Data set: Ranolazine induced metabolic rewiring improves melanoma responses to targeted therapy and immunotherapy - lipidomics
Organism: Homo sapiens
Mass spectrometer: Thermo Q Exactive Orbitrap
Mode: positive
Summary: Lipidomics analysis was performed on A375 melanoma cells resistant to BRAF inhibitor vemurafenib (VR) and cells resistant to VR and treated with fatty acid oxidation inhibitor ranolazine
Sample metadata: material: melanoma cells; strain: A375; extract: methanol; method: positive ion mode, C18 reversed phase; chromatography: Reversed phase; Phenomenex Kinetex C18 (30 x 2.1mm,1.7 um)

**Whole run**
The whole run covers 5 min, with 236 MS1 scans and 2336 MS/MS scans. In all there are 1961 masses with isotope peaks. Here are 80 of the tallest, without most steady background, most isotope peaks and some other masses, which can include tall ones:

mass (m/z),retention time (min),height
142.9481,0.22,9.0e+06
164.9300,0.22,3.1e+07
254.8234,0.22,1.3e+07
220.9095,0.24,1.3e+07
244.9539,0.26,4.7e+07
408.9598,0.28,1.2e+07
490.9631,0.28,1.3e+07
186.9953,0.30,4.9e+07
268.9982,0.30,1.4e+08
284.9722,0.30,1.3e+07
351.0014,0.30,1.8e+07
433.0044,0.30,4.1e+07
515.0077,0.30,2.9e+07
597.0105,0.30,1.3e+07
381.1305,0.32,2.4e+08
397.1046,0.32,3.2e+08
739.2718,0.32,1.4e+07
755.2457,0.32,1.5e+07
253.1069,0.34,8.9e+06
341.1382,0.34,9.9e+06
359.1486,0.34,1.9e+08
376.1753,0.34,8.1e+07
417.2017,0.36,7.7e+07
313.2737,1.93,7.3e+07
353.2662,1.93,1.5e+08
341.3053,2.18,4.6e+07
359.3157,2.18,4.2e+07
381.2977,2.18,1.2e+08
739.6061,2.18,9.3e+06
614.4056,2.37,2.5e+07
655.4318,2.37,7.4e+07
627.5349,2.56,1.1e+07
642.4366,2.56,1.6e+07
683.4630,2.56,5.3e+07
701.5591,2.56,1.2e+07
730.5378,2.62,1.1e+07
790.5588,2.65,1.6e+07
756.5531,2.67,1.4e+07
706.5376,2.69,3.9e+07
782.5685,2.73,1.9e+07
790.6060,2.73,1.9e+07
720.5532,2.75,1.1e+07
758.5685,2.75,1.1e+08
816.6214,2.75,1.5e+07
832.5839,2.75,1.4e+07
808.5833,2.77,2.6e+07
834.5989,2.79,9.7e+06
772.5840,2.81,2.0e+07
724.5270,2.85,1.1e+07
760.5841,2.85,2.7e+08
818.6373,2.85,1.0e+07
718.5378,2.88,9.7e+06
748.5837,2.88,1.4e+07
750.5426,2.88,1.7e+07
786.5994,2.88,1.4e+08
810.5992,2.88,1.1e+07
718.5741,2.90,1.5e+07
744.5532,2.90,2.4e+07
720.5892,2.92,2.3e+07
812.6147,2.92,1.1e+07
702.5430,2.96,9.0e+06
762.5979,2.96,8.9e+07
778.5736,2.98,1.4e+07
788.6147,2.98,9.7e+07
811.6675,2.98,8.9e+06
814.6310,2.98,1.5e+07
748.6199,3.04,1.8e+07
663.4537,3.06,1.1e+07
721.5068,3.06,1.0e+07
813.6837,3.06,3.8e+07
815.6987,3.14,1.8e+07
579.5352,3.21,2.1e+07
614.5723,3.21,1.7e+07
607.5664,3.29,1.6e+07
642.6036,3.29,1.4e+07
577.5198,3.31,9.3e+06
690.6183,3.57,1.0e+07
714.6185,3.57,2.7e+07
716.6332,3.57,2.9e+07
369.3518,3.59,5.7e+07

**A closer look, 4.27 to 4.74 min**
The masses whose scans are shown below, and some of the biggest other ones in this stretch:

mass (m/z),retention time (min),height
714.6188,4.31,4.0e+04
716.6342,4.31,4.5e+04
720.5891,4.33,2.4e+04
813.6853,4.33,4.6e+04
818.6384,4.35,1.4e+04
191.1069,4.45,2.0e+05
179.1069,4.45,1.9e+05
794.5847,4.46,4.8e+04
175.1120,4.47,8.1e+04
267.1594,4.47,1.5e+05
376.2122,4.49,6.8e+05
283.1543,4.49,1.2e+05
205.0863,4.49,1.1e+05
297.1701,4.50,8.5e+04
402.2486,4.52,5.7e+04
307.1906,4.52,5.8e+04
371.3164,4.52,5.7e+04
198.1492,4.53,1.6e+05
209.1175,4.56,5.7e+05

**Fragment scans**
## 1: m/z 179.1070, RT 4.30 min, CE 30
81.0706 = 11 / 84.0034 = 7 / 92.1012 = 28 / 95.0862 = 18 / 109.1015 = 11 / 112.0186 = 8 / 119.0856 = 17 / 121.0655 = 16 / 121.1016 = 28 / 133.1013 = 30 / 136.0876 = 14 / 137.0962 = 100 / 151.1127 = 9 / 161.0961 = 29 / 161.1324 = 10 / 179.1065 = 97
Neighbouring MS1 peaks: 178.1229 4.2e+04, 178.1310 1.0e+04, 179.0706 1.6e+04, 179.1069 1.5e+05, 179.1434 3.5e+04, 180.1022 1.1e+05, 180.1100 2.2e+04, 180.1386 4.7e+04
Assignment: The ion is C11H15O2+. Class: Organooxygen compounds.
Peak formulas, by exact mass:
  m/z 179.1065 C11H15O2+ (precursor)
  m/z 161.0961 C11H13O+ (loss of H2O)
  m/z 151.1127 C10H15O+ (loss of CO)
  m/z 137.0962 C9H13O+ (loss of C2H2O)
  m/z 133.1013 C10H13+ (loss of CH2O2)
  m/z 121.1016 C9H13+ (loss of C2H2O2)
  m/z 121.0655 C8H9O+ (loss of C3H6O)
  m/z 119.0856 C9H11+ (loss of C2H4O2)
  m/z 109.1015 C8H13+ (loss of C3H2O2)
  m/z 95.0862 C7H11+ (loss of C4H4O2)
  m/z 81.0706 C6H9+ (loss of C5H6O2)

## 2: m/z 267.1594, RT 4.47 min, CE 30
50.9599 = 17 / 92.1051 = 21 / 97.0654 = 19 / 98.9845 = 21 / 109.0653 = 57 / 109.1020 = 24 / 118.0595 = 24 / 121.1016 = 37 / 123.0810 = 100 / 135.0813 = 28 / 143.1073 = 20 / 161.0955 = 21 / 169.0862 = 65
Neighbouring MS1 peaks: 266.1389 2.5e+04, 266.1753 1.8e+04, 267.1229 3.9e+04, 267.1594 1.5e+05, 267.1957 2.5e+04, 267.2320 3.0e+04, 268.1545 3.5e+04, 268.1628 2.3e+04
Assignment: The ion is C15H23O4+.
Peak formulas, by exact mass:
  m/z 169.0862 C9H13O3+ (loss of C6H10O)
  m/z 143.1073 C8H15O2+
  m/z 135.0813 C9H11O+
  m/z 123.0810 C8H11O+
  m/z 121.1016 C9H13+
  m/z 109.1020 C8H13+
  m/z 109.0653 C7H9O+
  m/z 97.0654 C6H9O+

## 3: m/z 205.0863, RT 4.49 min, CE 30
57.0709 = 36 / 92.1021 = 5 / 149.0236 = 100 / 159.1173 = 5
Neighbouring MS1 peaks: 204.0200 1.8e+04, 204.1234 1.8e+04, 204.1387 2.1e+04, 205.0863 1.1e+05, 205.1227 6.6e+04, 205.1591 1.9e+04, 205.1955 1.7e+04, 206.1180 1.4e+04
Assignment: The ion is C12H13O3+.
Candidates for C12H14O4 [M+H-H2O]+, with the chance of each:
  Diethyl phthalate, CCOC(=O)c1ccccc1C(=O)OCC, p=0.22
  Monobutyl phthalate, CCCCOC(=O)c1ccccc1C(=O)O, p=0.09
  other, p=0.69
Peak formulas, by exact mass:
  m/z 149.0236 C8H5O3+ (loss of C4H8)
  m/z 57.0709 C4H9+

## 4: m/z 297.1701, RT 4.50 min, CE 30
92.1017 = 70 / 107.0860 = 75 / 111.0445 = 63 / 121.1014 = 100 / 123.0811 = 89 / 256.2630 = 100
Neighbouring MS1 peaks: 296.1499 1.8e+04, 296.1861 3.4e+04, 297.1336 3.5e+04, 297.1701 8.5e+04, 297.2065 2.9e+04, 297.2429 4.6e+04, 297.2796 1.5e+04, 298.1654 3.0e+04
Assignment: The ion is C16H25O5+. Another ion of the same compound would help confirm this.
Peak formulas, by exact mass:
  m/z 123.0811 C8H11O+
  m/z 121.1014 C9H13+
  m/z 111.0445 C6H7O2+
  m/z 107.0860 C8H11+

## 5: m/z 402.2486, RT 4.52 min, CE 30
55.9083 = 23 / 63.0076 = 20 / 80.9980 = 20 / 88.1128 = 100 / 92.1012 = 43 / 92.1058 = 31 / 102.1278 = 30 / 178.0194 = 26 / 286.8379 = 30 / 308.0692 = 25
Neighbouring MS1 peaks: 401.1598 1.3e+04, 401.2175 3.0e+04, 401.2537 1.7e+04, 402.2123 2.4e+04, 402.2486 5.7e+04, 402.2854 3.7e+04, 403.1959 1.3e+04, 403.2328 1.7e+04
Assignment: By mass alone: 102.1278 C6H16N+, 88.1128 C5H14N+. The spectrum may be mixed.

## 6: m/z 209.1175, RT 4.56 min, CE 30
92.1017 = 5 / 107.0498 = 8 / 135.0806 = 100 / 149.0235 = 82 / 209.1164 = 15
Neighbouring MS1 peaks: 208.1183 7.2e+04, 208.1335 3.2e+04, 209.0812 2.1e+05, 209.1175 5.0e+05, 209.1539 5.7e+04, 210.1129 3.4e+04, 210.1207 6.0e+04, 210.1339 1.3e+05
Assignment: The ion is C12H17O3+. May be an in-source fragment.
Peak formulas, by exact mass:
  m/z 209.1164 C12H17O3+ (precursor)
  m/z 135.0806 C9H11O+ (loss of C3H6O2)
  m/z 107.0498 C7H7O+

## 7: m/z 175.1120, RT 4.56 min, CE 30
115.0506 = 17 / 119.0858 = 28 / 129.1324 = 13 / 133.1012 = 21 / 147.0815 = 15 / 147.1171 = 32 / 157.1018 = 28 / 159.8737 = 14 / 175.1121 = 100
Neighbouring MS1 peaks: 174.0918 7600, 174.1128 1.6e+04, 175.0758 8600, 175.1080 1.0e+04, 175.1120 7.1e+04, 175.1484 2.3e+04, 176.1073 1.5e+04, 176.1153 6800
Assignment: The ion is C12H15O+.
Peak formulas, by exact mass:
  m/z 175.1121 C12H15O+ (precursor)
  m/z 157.1018 C12H13+ (loss of H2O)
  m/z 147.1171 C11H15+ (loss of CO)
  m/z 147.0815 C10H11O+ (loss of C2H4)
  m/z 133.1012 C10H13+ (loss of C2H2O)
  m/z 119.0858 C9H11+ (loss of C3H4O)

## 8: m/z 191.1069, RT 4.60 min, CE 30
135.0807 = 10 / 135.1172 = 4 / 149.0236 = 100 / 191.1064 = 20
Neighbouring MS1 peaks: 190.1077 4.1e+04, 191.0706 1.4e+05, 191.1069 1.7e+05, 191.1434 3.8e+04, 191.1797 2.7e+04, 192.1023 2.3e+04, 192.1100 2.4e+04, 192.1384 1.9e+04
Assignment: The ion is C12H15O2+. Another ion of the same compound would help confirm this. Much of the strong signal is not assigned to this ion. The spectrum may be mixed.

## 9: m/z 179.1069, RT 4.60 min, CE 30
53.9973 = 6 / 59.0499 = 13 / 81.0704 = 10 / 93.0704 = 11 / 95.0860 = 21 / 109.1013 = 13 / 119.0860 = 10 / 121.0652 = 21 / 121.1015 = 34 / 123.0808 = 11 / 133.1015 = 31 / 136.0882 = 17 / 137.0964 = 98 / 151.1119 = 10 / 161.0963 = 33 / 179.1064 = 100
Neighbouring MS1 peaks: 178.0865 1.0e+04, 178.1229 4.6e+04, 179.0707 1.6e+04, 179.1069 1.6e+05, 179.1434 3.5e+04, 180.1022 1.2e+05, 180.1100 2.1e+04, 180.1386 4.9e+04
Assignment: The ion is C11H15O2+.
Peak formulas, by exact mass:
  m/z 179.1064 C11H15O2+ (precursor)
  m/z 161.0963 C11H13O+ (loss of H2O)
  m/z 151.1119 C10H15O+ (loss of CO)
  m/z 137.0964 C9H13O+ (loss of C2H2O)
  m/z 136.0882 C9H12O+•
  m/z 133.1015 C10H13+ (loss of CH2O2)
  m/z 123.0808 C8H11O+ (loss of C3H4O)
  m/z 121.1015 C9H13+ (loss of C2H2O2)
  m/z 121.0652 C8H9O+ (loss of C3H6O)
  m/z 119.0860 C9H11+ (loss of C2H4O2)
  m/z 109.1013 C8H13+ (loss of C3H2O2)
  m/z 95.0860 C7H11+ (loss of C4H4O2)
  m/z 93.0704 C7H9+ (loss of C4H6O2)
  m/z 81.0704 C6H9+ (loss of C5H6O2)
  m/z 59.0499 C3H7O+

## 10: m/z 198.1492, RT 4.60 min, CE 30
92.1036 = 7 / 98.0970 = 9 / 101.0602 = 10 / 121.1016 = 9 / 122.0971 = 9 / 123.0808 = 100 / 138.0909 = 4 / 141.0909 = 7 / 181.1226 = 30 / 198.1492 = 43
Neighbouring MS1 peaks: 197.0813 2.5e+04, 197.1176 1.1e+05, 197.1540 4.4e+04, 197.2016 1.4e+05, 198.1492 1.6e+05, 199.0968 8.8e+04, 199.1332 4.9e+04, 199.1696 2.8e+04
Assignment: The ion is C11H20NO2+.
Peak formulas, by exact mass:
  m/z 198.1492 C11H20NO2+ (precursor)
  m/z 181.1226 C11H17O2+ (loss of NH3)
  m/z 141.0909 C8H13O2+ (loss of C3H7N)
  m/z 123.0808 C8H11O+ (loss of C3H9NO)
  m/z 122.0971 C8H12N+ (loss of C3H8O2)
  m/z 121.1016 C9H13+ (loss of C2H7NO2)
  m/z 101.0602 C5H9O2+ (loss of C6H11N)
  m/z 98.0970 C6H12N+

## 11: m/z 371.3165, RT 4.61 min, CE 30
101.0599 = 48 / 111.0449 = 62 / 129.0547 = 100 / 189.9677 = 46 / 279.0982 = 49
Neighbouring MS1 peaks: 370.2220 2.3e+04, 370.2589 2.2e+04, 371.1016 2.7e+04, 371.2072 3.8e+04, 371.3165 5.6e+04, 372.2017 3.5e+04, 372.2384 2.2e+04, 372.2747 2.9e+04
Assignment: The ion is C22H43O4+.
Peak formulas, by exact mass:
  m/z 129.0547 C6H9O3+
  m/z 111.0449 C6H7O2+
  m/z 101.0599 C5H9O2+

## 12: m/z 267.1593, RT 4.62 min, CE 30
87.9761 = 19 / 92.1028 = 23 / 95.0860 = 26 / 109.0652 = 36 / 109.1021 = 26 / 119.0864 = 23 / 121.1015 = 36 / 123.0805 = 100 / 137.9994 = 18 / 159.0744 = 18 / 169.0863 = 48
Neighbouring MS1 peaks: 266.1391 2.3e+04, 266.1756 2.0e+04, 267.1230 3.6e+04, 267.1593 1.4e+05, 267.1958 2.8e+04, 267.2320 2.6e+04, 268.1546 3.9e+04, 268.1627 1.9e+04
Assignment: The ion is C15H23O4+.
Peak formulas, by exact mass:
  m/z 169.0863 C9H13O3+ (loss of C6H10O)
  m/z 123.0805 C8H11O+
  m/z 121.1015 C9H13+
  m/z 119.0864 C9H11+
  m/z 109.1021 C8H13+
  m/z 109.0652 C7H9O+
  m/z 95.0860 C7H11+

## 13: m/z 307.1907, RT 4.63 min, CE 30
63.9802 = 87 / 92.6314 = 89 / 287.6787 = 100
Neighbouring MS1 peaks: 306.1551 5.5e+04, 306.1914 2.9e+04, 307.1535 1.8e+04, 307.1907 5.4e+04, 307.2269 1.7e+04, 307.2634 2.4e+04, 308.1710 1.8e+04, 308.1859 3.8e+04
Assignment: Best ion formula, uncertain: C18H27O4+. A better scan would help confirm this. Much of the strong signal is not assigned to this ion. The spectrum may be mixed.

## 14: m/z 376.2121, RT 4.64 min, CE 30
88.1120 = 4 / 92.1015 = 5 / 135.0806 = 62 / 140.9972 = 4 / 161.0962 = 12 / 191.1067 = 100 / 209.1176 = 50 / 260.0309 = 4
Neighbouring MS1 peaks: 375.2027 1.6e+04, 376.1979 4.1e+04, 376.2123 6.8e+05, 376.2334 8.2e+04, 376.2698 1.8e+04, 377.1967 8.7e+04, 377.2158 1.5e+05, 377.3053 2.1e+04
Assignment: The ion is C21H30NO5+. Another ion of the same compound would help confirm this.
Peak formulas, by exact mass:
  m/z 209.1176 C12H17O3+
  m/z 161.0962 C11H13O+
  m/z 135.0806 C9H11O+
  m/z 88.1120 C5H14N+

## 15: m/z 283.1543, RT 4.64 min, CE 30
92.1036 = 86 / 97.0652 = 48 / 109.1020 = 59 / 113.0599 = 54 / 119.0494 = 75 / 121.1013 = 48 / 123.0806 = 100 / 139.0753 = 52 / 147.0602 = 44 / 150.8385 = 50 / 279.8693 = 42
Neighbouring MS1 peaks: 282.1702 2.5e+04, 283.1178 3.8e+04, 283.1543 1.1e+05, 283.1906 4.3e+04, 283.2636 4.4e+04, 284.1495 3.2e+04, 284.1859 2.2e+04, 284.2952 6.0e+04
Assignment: Best ion formula, uncertain: C15H23O5+. The spectrum may be mixed.
Candidates for C15H22O5 [M+H]+, with the chance of each:
  COC(=O)C(CCC1(C)C(=O)C=CCC1C)C(=O)OC, p=0.09
  CC1=CC2OC3C(O)C(O)C(C)(C2(C)CC1O)C31CO1 (in silico), p=0.05
  other, p=0.86
Peak formulas, by exact mass:
  m/z 139.0753 C8H11O2+
  m/z 123.0806 C8H11O+
  m/z 121.1013 C9H13+
  m/z 119.0494 C8H7O+
  m/z 113.0599 C6H9O2+
  m/z 109.1020 C8H13+
  m/z 97.0652 C6H9O+

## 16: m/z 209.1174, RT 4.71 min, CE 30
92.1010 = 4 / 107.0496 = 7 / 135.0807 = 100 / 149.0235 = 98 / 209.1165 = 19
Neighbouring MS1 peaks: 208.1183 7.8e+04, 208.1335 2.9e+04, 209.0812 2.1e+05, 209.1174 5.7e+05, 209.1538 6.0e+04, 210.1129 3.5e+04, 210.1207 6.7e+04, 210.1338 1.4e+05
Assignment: The ion is C12H17O3+. May be an in-source fragment.
Peak formulas, by exact mass:
  m/z 209.1165 C12H17O3+ (precursor)
  m/z 135.0807 C9H11O+ (loss of C3H6O2)
  m/z 107.0496 C7H7O+

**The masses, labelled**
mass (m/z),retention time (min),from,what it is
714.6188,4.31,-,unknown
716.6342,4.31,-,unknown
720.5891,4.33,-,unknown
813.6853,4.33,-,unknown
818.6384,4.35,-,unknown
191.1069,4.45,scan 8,probably C12H15O2+ (the spectrum may be mixed)
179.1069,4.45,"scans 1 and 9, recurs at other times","C11H15O2+ (perhaps background, or a peak's tail)"
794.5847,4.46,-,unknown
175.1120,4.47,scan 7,C12H15O+
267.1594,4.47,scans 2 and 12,C15H23O4+
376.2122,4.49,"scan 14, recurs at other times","probably C21H30NO5+ (perhaps background, or a peak's tail)"
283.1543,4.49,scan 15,tentatively C15H23O5+ (the spectrum may be mixed)
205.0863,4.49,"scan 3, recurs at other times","C12H13O3+ (perhaps background, or a peak's tail)"
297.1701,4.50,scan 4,probably C16H25O5+
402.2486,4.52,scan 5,unknown
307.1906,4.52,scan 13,tentatively C18H27O4+ (the spectrum may be mixed)
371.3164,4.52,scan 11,C22H43O4+
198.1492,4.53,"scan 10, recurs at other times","C11H20NO2+ (perhaps background, or a peak's tail)"
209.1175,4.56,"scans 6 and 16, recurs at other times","C12H17O3+ (perhaps background, or a peak's tail)"